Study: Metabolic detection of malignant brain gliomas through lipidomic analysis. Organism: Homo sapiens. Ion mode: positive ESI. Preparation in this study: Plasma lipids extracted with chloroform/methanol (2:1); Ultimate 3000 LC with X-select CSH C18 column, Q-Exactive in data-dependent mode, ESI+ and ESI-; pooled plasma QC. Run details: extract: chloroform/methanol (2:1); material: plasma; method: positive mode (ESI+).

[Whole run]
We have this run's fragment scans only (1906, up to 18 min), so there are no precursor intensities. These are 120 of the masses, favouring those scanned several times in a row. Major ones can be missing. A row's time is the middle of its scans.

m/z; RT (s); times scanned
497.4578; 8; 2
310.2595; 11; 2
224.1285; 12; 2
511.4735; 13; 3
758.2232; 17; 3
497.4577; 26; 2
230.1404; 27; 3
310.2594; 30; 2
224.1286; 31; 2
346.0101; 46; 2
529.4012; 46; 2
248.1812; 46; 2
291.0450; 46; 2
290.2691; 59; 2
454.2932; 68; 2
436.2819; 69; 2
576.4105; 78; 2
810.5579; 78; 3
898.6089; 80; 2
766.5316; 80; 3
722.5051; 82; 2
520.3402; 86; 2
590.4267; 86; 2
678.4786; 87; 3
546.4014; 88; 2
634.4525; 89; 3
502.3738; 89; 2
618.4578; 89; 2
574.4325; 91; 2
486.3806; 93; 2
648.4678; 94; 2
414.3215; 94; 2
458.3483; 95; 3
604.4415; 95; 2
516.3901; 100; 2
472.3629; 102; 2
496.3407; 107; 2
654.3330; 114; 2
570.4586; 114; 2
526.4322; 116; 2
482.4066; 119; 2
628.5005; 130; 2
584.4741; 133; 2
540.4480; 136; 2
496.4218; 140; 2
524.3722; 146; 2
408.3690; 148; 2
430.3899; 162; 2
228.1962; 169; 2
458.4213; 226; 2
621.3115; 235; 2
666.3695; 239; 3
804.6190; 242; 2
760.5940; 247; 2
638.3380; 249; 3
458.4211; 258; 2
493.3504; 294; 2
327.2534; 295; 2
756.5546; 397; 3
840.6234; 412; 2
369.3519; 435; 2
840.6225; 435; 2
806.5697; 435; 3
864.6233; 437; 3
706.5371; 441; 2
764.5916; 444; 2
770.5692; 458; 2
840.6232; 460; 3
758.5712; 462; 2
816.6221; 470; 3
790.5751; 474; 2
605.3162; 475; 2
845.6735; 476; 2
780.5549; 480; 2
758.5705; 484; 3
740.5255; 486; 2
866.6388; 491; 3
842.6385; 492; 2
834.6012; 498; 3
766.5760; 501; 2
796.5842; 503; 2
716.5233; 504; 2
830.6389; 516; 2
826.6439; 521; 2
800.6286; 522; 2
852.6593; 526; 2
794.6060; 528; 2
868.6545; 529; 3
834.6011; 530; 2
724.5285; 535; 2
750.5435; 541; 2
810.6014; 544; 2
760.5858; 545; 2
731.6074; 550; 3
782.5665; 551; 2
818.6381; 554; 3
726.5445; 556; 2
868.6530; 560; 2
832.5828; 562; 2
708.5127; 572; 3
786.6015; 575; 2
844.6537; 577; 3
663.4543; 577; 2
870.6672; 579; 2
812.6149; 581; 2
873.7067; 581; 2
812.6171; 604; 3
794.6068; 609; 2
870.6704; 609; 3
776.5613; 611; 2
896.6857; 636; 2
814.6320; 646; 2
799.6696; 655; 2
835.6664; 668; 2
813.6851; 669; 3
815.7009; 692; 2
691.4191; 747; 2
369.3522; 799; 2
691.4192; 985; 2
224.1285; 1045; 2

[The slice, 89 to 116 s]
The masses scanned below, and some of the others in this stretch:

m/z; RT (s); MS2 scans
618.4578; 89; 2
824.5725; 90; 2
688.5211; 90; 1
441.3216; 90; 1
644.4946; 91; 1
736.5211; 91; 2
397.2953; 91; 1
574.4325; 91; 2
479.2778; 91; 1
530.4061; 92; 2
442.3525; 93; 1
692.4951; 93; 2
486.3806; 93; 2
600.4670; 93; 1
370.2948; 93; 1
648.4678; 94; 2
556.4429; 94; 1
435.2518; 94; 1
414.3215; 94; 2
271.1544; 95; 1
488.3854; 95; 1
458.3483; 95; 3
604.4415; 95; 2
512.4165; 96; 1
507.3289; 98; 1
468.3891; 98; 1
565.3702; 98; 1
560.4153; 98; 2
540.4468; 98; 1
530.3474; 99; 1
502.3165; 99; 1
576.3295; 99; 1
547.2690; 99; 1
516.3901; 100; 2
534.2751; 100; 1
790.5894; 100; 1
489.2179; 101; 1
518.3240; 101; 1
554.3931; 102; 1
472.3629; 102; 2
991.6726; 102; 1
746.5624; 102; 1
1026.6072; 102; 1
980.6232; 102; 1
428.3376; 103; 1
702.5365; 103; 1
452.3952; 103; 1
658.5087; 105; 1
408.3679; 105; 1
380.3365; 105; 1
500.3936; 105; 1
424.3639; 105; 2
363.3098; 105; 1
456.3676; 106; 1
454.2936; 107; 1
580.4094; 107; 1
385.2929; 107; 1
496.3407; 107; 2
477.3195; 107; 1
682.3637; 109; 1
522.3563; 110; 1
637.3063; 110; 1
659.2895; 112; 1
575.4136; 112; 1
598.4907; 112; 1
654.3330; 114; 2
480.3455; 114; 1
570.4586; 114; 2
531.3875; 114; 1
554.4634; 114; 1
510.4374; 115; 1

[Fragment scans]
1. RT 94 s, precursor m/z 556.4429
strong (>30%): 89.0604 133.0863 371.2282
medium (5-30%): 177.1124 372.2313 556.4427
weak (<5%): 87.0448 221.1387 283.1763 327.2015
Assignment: [M+NH4]+ of C28H58O9; probably Octaethylene glycol monododecyl ether, CCCCCCCCCCCCOCCOCCOCCOCCOCCOCCOCCOCCO or a near isomer. Likely class: Organooxygen compounds.
Assigned peaks: 89.0604 = C4H9O2+; 133.0863 = C6H13O3+; 177.1124 = C8H17O4+; 221.1387 = C10H21O5+; 556.4427 = C28H62NO9+ precursor

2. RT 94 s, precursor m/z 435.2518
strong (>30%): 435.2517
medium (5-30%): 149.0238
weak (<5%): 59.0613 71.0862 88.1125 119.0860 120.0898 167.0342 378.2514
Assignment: Ion C23H40KO5+, likely [M+K]+ of C23H40O5; structure open. Another ion of the same compound would help confirm this.
Assigned peaks: 71.0862 = C5H11+; 119.0860 = C9H11+; 149.0238 = C8H5O3+; 167.0342 = C8H7O4+; 435.2517 = C23H40KO5+ precursor

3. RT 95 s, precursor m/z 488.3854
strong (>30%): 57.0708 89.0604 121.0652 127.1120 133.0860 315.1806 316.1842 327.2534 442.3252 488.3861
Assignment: Low-mass fragments fit 127.1120 C8H15O+, 121.0652 C8H9O+, 89.0604 C4H9O2+. Possible markers: 89.0604 (polyethylene glycol unit).

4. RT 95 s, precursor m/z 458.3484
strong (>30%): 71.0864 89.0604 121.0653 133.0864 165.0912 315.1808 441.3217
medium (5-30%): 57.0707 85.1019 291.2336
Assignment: Ion C25H48NO6+, likely [M+NH4]+ of C25H44O6; structure open.
Assigned peaks: 57.0707 = C4H9+; 71.0864 = C5H11+; 85.1019 = C6H13+; 121.0653 = C8H9O+; 165.0912 = C10H13O2+; 315.1808 = C16H27O6+ loss of C9H21N
Chance of each structure for C25H44O6 [M+NH4]+: CCCCCCC(C)(C)c1ccc(OCCOCCOCCOCCOCCO)cc1: 28%; CCCCCCCCCc1ccc(OCCOCCOCCOCCOCCO)cc1: 14%; other: 58%

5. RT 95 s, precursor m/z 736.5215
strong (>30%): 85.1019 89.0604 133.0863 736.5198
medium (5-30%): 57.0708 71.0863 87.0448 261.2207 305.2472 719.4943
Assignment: Ion C38H74NO12+, likely [M+NH4]+ of C38H70O12; structure open.
Assigned peaks: 57.0708 = C4H9+; 71.0863 = C5H11+; 85.1019 = C6H13+; 87.0448 = C4H7O2+; 89.0604 = C4H9O2+; 133.0863 = C6H13O3+; 736.5198 = C38H74NO12+ precursor
Chance of each structure for C38H70O12 [M+NH4]+: CCCCCCCCCCc1ccc(OCCOCCOCCOCCOCCOCCOCCOCCOCCOCCOCCO)cc1 (in silico): 12%; other: 88%

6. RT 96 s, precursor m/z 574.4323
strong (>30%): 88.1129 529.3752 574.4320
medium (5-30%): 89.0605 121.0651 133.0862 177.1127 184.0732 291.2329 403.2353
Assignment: The ion is C31H60NO8+. A better scan would help confirm this.
Assigned peaks: 121.0651 = C8H9O+; 291.2329 = C19H31O2+; 403.2353 = C20H35O8+ loss of C11H25N; 529.3752 = C29H53O8+ loss of C2H7N; 574.4320 = C31H60NO8+ precursor

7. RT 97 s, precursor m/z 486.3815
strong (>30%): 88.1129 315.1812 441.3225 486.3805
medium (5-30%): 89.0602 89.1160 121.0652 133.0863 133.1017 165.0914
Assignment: Tentative composition C27H52NO6+.
Assigned peaks: 121.0652 = C8H9O+; 133.1017 = C10H13+; 165.0914 = C10H13O2+; 315.1812 = C16H27O6+ loss of C11H25N; 441.3225 = C25H45O6+ loss of C2H7N; 486.3805 = C27H52NO6+ precursor

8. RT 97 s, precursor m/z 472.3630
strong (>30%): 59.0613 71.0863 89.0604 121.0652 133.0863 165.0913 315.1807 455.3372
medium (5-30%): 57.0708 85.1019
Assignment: Ion C26H50NO6+, likely [M+NH4]+ of C26H46O6; structure open.
Assigned peaks: 57.0708 = C4H9+; 71.0863 = C5H11+; 85.1019 = C6H13+; 121.0652 = C8H9O+; 165.0913 = C10H13O2+

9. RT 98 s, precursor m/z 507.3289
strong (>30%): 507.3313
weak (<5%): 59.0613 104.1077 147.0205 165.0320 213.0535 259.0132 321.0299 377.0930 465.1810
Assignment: Low-mass fragments fit 104.1077 C5H14NO+. Possible markers: 104.1077 (choline).

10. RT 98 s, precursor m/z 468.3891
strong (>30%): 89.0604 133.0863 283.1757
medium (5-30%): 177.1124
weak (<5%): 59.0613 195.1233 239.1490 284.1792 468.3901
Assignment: Ion C24H54NO7+, likely [M+NH4]+ of C24H50O7; structure open.
Assigned peaks: 283.1757 = C12H27O7+ loss of C12H27N; 468.3901 = C24H54NO7+ precursor
Chance of each structure for C24H50O7 [M+NH4]+: Hexaethylene glycol monododecyl ether, CCCCCCCCCCCCOCCOCCOCCOCCOCCOCCO: 38%; CCCCCCCCCCC(C)OCCOCCOCCOCCOCCOCCO (in silico): 5%; other: 57%

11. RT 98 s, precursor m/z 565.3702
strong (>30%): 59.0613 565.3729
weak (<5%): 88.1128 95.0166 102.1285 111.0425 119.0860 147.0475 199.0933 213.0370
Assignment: Tentative composition C30H54NaO8+. Another ion of the same compound would help confirm this.

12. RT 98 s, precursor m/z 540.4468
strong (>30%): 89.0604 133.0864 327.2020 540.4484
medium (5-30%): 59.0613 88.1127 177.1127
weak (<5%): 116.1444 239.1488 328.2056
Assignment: Tentatively CCCCCCCCCCCCCCOCCOCCOCCOCCOCCOCCOCCO or a related isomer (C28H58O8, [M+NH4]+).
Assigned peaks: 327.2020 = C14H31O8+; 540.4484 = C28H62NO8+ precursor

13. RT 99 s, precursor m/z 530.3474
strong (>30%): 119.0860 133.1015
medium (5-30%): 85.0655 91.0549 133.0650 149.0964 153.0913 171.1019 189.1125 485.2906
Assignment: Ion C31H48NO6+, likely [M+NH4]+ of C31H44O6; structure open. A better scan would help confirm this.
Assigned peaks: 85.0655 = C5H9O+; 91.0549 = C7H7+; 119.0860 = C9H11+; 133.0650 = C9H9O+; 133.1015 = C10H13+; 149.0964 = C10H13O+; 153.0913 = C9H13O2+; 171.1019 = C9H15O3+; 189.1125 = C9H17O4+

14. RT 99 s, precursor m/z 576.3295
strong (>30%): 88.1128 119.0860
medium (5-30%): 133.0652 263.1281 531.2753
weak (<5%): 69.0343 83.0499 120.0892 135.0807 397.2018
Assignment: Low-mass fragments fit 133.0652 C9H9O+, 119.0860 C9H11+, 88.1128 C5H14N+. Formula candidates: C28H51NO9P+, score 0.41.

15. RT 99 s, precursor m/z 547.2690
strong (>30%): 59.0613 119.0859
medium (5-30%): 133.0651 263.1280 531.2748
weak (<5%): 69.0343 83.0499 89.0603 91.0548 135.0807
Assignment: Low-mass fragments fit 133.0651 C9H9O+, 119.0859 C9H11+.

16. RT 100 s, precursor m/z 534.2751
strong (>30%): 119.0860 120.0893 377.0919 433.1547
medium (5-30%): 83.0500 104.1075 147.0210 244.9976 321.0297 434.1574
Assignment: Low-mass fragments fit 119.0860 C9H11+, 104.1075 C5H14NO+, 83.0500 C5H7O+.

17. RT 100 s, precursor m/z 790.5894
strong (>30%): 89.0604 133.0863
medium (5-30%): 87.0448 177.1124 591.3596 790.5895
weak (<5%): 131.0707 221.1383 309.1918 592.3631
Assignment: Ion C39H84NO14+, likely [M+NH4]+ of C39H80O14; structure open.
Assigned peaks: 87.0448 = C4H7O2+; 89.0604 = C4H9O2+; 133.0863 = C6H13O3+; 177.1124 = C8H17O4+; 790.5895 = C39H84NO14+ precursor

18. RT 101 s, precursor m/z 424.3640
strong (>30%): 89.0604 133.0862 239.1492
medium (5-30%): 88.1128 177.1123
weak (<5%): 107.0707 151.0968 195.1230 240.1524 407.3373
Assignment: [M+NH4]+ of C22H46O6; probably Laureth-5, CCCCCCCCCCCCOCCOCCOCCOCCOCCO or a near isomer.
Assigned peaks: 239.1492 = C10H23O6+ loss of C12H27N
Chance of each structure for C22H46O6 [M+NH4]+: Laureth-5, CCCCCCCCCCCCOCCOCCOCCOCCOCCO: 49%; CCCCCCCCCCC(C)OCCOCCOCCOCCOCCO: 17%; CCCCCCCCCC(CC)OCCOCCOCCOCCOCCO: 9%; CCCCCCCC(CCCC)OCCOCCOCCOCCOCCO: 4%; other: 21%

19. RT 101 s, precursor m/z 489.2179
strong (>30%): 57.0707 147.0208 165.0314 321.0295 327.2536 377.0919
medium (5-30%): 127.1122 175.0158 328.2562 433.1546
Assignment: Low-mass fragments fit 127.1122 C8H15O+.

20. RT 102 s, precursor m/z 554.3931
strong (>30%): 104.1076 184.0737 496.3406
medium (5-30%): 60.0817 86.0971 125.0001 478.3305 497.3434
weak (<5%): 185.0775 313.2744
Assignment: Ion C26H57N3O7P+, likely [M+NH4]+ of C26H53N2O7P; structure open.
Assigned peaks: 60.0817 = C3H10N+; 86.0971 = C5H12N+; 104.1076 = C5H14NO+; 125.0001 = C2H6O4P+; 184.0737 = C5H15NO4P+; 478.3305 = C24H49NO6P+ loss of C2H8N2O

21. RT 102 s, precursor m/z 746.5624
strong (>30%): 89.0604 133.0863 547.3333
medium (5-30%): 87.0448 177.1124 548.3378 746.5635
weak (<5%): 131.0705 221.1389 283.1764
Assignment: Tentative composition C37H80NO13+.
Assigned peaks: 87.0448 = C4H7O2+; 89.0604 = C4H9O2+; 133.0863 = C6H13O3+; 177.1124 = C8H17O4+; 221.1389 = C10H21O5+; 746.5635 = C37H80NO13+ precursor
Chance of each structure for C37H76O13 [M+NH4]+: CCCCCCCCCCCCCOCCOCCOCCOCCOCCOCCOCCOCCOCCOCCOCCOCCO: 16%; CCCCCCCCCCCC(C)OCCOCCOCCOCCOCCOCCOCCOCCOCCOCCOCCOCCO (in silico): 6%; other: 78%

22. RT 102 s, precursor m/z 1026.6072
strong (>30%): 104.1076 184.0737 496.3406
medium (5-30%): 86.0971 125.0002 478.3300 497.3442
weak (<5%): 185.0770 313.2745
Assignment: Low-mass fragments fit 104.1076 C5H14NO+, 86.0971 C5H12N+. Possible markers: 104.1076 (choline).

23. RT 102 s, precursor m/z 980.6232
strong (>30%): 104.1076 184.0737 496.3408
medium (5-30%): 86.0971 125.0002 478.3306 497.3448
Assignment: Low-mass fragments fit 104.1076 C5H14NO+, 86.0971 C5H12N+. Possible markers: 104.1076 (choline).

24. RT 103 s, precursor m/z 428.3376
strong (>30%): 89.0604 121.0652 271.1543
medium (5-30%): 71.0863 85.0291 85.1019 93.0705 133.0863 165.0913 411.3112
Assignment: Ion C24H46NO5+, likely [M+NH4]+ of C24H42O5; structure open.
Assigned peaks: 71.0863 = C5H11+; 85.0291 = C4H5O2+; 85.1019 = C6H13+; 93.0705 = C7H9+; 121.0652 = C8H9O+; 165.0913 = C10H13O2+

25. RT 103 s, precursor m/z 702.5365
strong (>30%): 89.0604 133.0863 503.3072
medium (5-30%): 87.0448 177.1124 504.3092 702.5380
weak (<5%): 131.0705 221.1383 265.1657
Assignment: Ion C35H76NO12+, likely [M+NH4]+ of C35H72O12; structure open.
Assigned peaks: 87.0448 = C4H7O2+; 89.0604 = C4H9O2+; 133.0863 = C6H13O3+; 177.1124 = C8H17O4+; 503.3072 = C22H47O12+ loss of C13H29N; 702.5380 = C35H76NO12+ precursor
Chance of each structure for C35H72O12 [M+NH4]+: CCCCCCCCCCCCCOCCOCCOCCOCCOCCOCCOCCOCCOCCOCCOCCO: 46%; CC(C)CCCCCCCCCCOCCOCCOCCOCCOCCOCCOCCOCCOCCOCCOCCO: 4%; other: 50%

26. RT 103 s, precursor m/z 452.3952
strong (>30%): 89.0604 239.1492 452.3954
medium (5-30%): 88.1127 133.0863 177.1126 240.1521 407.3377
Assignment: Tentatively CCCCCCCCCCCCCCOCCOCCOCCOCCOCCO or a related isomer (C24H50O6, [M+NH4]+). Likely class: Organooxygen compounds.
Assigned peaks: 239.1492 = C10H23O6+; 407.3377 = C22H47O6+ loss of C2H7N; 452.3954 = C24H54NO6+ precursor

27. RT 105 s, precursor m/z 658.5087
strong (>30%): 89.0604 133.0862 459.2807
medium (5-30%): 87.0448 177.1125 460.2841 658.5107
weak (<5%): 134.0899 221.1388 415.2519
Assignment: Ion C33H72NO11+, likely [M+NH4]+ of C33H68O11; structure open.
Assigned peaks: 87.0448 = C4H7O2+; 89.0604 = C4H9O2+; 133.0862 = C6H13O3+; 177.1125 = C8H17O4+; 658.5107 = C33H72NO11+ precursor
Chance of each structure for C33H68O11 [M+NH4]+: C13-Alcohol-10-ethoxylate, CCCCCCCCCCCCCOCCOCCOCCOCCOCCOCCOCCOCCOCCOCCO: 23%; CCCCCCCCCCCC(C)OCCOCCOCCOCCOCCOCCOCCOCCOCCOCCO: 20%; CC(C)CCCCCCCCCCOCCOCCOCCOCCOCCOCCOCCOCCOCCOCCO: 5%; other: 52%

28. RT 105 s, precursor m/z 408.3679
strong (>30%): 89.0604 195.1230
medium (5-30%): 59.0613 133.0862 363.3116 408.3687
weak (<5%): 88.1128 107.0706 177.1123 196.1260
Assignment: Ion C22H50NO5+, likely [M+NH4]+ of C22H46O5; structure open.
Assigned peaks: 107.0706 = C4H11O3+; 195.1230 = C8H19O5+; 363.3116 = C20H43O5+ loss of C2H7N; 408.3687 = C22H50NO5+ precursor
Chance of each structure for C22H46O5 [M+NH4]+: 2-[2-[2-(2-tetradecoxyethoxy)ethoxy]ethoxy]ethanol, CCCCCCCCCCCCCCOCCOCCOCCOCCO: 22%; CCCCCCCCCCCCC(C)OCCOCCOCCOCCO (in silico): 3%; other: 75%

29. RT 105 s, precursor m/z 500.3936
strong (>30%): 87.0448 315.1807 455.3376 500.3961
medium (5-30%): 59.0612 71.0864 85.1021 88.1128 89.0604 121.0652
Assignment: Mass differences fit C2H7N to 455.3376. Low-mass fragments fit 121.0652 C8H9O+, 89.0604 C4H9O2+, 88.1128 C5H14N+, 87.0448 C4H7O2+, 85.1021 C6H13+. Possible markers: 89.0604 (polyethylene glycol unit).

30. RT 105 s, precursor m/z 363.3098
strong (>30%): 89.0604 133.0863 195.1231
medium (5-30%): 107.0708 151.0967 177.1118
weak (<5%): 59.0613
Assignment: Tentatively 3,6,9,12-Tetraoxatetracosan-1-ol, CCCCCCCCCCCCOCCOCCOCCOCCO or a related isomer (C20H42O5, [M+H]+).
Assigned peaks: 107.0708 = C4H11O3+; 151.0967 = C6H15O4+; 195.1231 = C8H19O5+ loss of C12H24

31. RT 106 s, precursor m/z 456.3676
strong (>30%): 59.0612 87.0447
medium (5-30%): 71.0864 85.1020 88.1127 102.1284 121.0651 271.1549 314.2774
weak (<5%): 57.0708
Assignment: Tentative composition C26H50NO5+. A better scan would help confirm this.
Assigned peaks: 71.0864 = C5H11+; 85.1020 = C6H13+; 87.0447 = C4H7O2+; 88.1127 = C5H14N+; 102.1284 = C6H16N+; 121.0651 = C8H9O+; 271.1549 = C14H23O5+ loss of C12H27N
Chance of each structure for C26H46O5 [M+NH4]+: CCCCCCCCc1ccc(OCCOCCOCCOCCOCCCC)cc1: 12%; other: 88%

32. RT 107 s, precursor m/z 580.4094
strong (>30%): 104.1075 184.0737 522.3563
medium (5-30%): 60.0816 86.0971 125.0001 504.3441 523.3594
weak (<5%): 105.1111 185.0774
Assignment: Tentative composition C28H59N3O7P+.
Assigned peaks: 60.0816 = C3H10N+; 86.0971 = C5H12N+; 104.1075 = C5H14NO+; 125.0001 = C2H6O4P+; 184.0737 = C5H15NO4P+

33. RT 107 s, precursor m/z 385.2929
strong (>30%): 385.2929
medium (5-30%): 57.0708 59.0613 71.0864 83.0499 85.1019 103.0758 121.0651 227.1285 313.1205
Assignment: Appears at about the same time as scan 30, and together they fit one molecule, C20H42O5, as [M+H]+ there and [M+Na]+ here. That would make the ion C20H42NaO5+.

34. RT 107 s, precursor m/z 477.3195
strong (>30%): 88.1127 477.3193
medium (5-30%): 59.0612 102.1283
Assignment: Tentative composition C26H46NaO6+. Another ion of the same compound would help confirm this. Some main peaks are unassigned, so the spectrum may be mixed.

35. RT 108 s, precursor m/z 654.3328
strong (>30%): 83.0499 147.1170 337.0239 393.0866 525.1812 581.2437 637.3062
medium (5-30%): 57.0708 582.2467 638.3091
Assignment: Tentative composition C33H54NO8P2+.

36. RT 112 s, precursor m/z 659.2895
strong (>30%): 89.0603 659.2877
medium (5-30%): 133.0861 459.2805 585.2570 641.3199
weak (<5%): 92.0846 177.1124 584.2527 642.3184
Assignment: [M+Na]+ of C33H50O8P2; best candidate, uncertain: CC(C)(C)c1ccc(OP2(=O)OCC3(CO2)COP(=O)(Oc2ccc(C(C)(C)C)cc2C(C)(C)C)OC3)c(C(C)(C)C)c1. Another ion of the same compound would help confirm this.
Assigned peaks: 585.2570 = C32H43O6P2+; 659.2877 = C33H50NaO8P2+ precursor

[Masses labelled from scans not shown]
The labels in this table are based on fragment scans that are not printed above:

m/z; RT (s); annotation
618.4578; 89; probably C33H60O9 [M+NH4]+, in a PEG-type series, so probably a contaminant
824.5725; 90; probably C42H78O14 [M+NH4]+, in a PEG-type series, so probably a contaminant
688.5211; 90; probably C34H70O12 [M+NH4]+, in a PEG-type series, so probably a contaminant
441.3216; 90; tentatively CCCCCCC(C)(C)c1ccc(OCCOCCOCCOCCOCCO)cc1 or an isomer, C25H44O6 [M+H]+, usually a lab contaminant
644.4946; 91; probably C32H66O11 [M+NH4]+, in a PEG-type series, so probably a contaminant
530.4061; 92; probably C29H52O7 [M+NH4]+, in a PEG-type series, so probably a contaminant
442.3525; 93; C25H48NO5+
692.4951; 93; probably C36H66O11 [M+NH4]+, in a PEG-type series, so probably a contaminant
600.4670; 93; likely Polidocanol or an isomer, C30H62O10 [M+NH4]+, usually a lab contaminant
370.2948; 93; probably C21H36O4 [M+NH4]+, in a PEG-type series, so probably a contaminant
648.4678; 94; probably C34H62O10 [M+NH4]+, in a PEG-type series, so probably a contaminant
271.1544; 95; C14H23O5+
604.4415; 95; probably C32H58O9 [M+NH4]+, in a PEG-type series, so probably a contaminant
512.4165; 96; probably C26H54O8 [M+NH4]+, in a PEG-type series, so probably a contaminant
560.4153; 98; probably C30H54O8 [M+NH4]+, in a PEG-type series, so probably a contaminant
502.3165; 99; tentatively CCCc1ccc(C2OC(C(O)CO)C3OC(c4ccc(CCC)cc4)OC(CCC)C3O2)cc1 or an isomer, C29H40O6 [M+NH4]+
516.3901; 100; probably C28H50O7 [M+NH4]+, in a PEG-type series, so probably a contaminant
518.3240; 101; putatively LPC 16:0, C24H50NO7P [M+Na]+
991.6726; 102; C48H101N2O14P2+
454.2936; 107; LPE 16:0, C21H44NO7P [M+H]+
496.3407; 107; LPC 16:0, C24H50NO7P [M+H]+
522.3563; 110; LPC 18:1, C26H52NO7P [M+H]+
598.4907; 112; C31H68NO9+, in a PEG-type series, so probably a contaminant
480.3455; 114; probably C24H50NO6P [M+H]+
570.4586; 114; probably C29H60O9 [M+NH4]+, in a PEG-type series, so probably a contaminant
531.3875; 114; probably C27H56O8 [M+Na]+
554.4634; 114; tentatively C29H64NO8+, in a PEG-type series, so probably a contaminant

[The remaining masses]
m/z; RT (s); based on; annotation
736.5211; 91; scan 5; probably C38H70O12 [M+NH4]+, in a PEG-type series, so probably a contaminant
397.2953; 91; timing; probably [M+H]+ of the molecule that gives 435.2518 (C23H40O5)
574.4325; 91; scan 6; probably C31H60NO8+, in a PEG-type series, so probably a contaminant
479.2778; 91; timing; probably [M+K]+ of the molecule that gives 441.3216 (tentatively CCCCCCC(C)(C)c1ccc(OCCOCCOCCOCCOCCO)cc1 or an isomer), usually a lab contaminant
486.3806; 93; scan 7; tentatively C27H52NO6+, in a PEG-type series, so probably a contaminant
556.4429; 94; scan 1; likely Octaethylene glycol monododecyl ether or an isomer, C28H58O9 [M+NH4]+, usually a lab contaminant
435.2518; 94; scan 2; probably C23H40O5 [M+K]+
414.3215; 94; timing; probably [M+NH4]+ of the molecule that gives 435.2518 (C23H40O5)
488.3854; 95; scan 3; unassigned
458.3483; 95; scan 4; probably C25H44O6 [M+NH4]+, in a PEG-type series, so probably a contaminant
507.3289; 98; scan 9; unassigned
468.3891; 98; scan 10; probably C24H50O7 [M+NH4]+, in a PEG-type series, so probably a contaminant
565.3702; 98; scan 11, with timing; probably [M+Na]+ of the molecule that gives 560.4153 (C30H54O8), in a PEG-type series, so probably a contaminant
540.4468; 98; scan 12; tentatively CCCCCCCCCCCCCCOCCOCCOCCOCCOCCOCCOCCO or an isomer, C28H58O8 [M+NH4]+, usually a lab contaminant
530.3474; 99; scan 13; probably C31H44O6 [M+NH4]+
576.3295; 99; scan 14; unassigned
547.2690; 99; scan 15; unassigned
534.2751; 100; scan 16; unassigned
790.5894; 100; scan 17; probably C39H80O14 [M+NH4]+
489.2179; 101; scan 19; unassigned
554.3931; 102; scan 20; probably C26H53N2O7P [M+NH4]+
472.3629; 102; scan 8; probably C26H46O6 [M+NH4]+, in a PEG-type series, so probably a contaminant
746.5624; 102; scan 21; tentatively C37H80NO13+
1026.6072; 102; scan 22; unassigned
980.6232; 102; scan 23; unassigned
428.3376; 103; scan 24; probably C24H42O5 [M+NH4]+, in a PEG-type series, so probably a contaminant
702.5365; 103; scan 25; probably C35H72O12 [M+NH4]+
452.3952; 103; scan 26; tentatively CCCCCCCCCCCCCCOCCOCCOCCOCCOCCO or an isomer, C24H50O6 [M+NH4]+, usually a lab contaminant
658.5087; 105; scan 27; probably C33H68O11 [M+NH4]+
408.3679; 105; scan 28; probably C22H46O5 [M+NH4]+, in a PEG-type series, so probably a contaminant
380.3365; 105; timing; probably [M+NH4]+ of the molecule that gives 363.3098 (tentatively 3,6,9,12-Tetraoxatetracosan-1-ol or an isomer), usually a lab contaminant
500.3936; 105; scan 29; unassigned
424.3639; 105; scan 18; likely Laureth-5 or an isomer, C22H46O6 [M+NH4]+, usually a lab contaminant
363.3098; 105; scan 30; tentatively 3,6,9,12-Tetraoxatetracosan-1-ol or an isomer, C20H42O5 [M+H]+, usually a lab contaminant
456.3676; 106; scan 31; tentatively C26H50NO5+
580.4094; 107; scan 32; tentatively C28H59N3O7P+
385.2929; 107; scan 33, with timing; probably [M+Na]+ of the molecule that gives 363.3098 (tentatively 3,6,9,12-Tetraoxatetracosan-1-ol or an isomer), usually a lab contaminant
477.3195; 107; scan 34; tentatively C26H46NaO6+ (the spectrum may be mixed)
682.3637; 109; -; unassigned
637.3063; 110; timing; probably [M+H]+ of the molecule that gives 659.2895 (C33H50O8P2), usually a lab contaminant
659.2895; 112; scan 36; tentatively CC(C)(C)c1ccc(OP2(=O)OCC3(CO2)COP(=O)(Oc2ccc(C(C)(C)C)cc2C(C)(C)C)OC3)c(C(C)(C)C)c1, C33H50O8P2 [M+Na]+, usually a lab contaminant
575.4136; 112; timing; probably [M+Na]+ of the molecule that gives 570.4586 (C29H60O9), in a PEG-type series, so probably a contaminant
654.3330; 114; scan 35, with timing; probably [M+NH4]+ of the molecule that gives 659.2895 (C33H50O8P2), usually a lab contaminant
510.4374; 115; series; likely a PEG-type polymer or detergent, in a series 44.026 Da apart in neutral mass

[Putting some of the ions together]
- At 90 s, 2 masses probably come from one molecule, tentatively CCCCCCC(C)(C)c1ccc(OCCOCCOCCOCCOCCO)cc1 or an isomer (C25H44O6), usually a lab contaminant: 441.3216 [M+H]+ and 479.2778 [M+K]+.
- At 94 s, 3 masses probably come from one molecule, C23H40O5: 435.2518 [M+K]+, 397.2953 [M+H]+ and 414.3215 [M+NH4]+.
- At 98 s, 2 masses probably come from one molecule, C30H54O8, in a PEG-type series, so probably a contaminant: 560.4153 [M+NH4]+ and 565.3702 [M+Na]+.
- At 105 s, 3 masses probably come from one molecule, tentatively 3,6,9,12-Tetraoxatetracosan-1-ol or an isomer (C20H42O5), usually a lab contaminant: 363.3098 [M+H]+, 385.2929 [M+Na]+ and 380.3365 [M+NH4]+.
- At 112 s, 3 masses probably come from one molecule, tentatively CC(C)(C)c1ccc(OP2(=O)OCC3(CO2)COP(=O)(Oc2ccc(C(C)(C)C)cc2C(C)(C)C)OC3)c(C(C)(C)C)c1 (C33H50O8P2), usually a lab contaminant: 659.2895 [M+Na]+, 637.3063 [M+H]+ and 654.3330 [M+NH4]+.
- At 114 s, 2 masses probably come from one molecule, C29H60O9, in a PEG-type series, so probably a contaminant: 570.4586 [M+NH4]+ and 575.4136 [M+Na]+.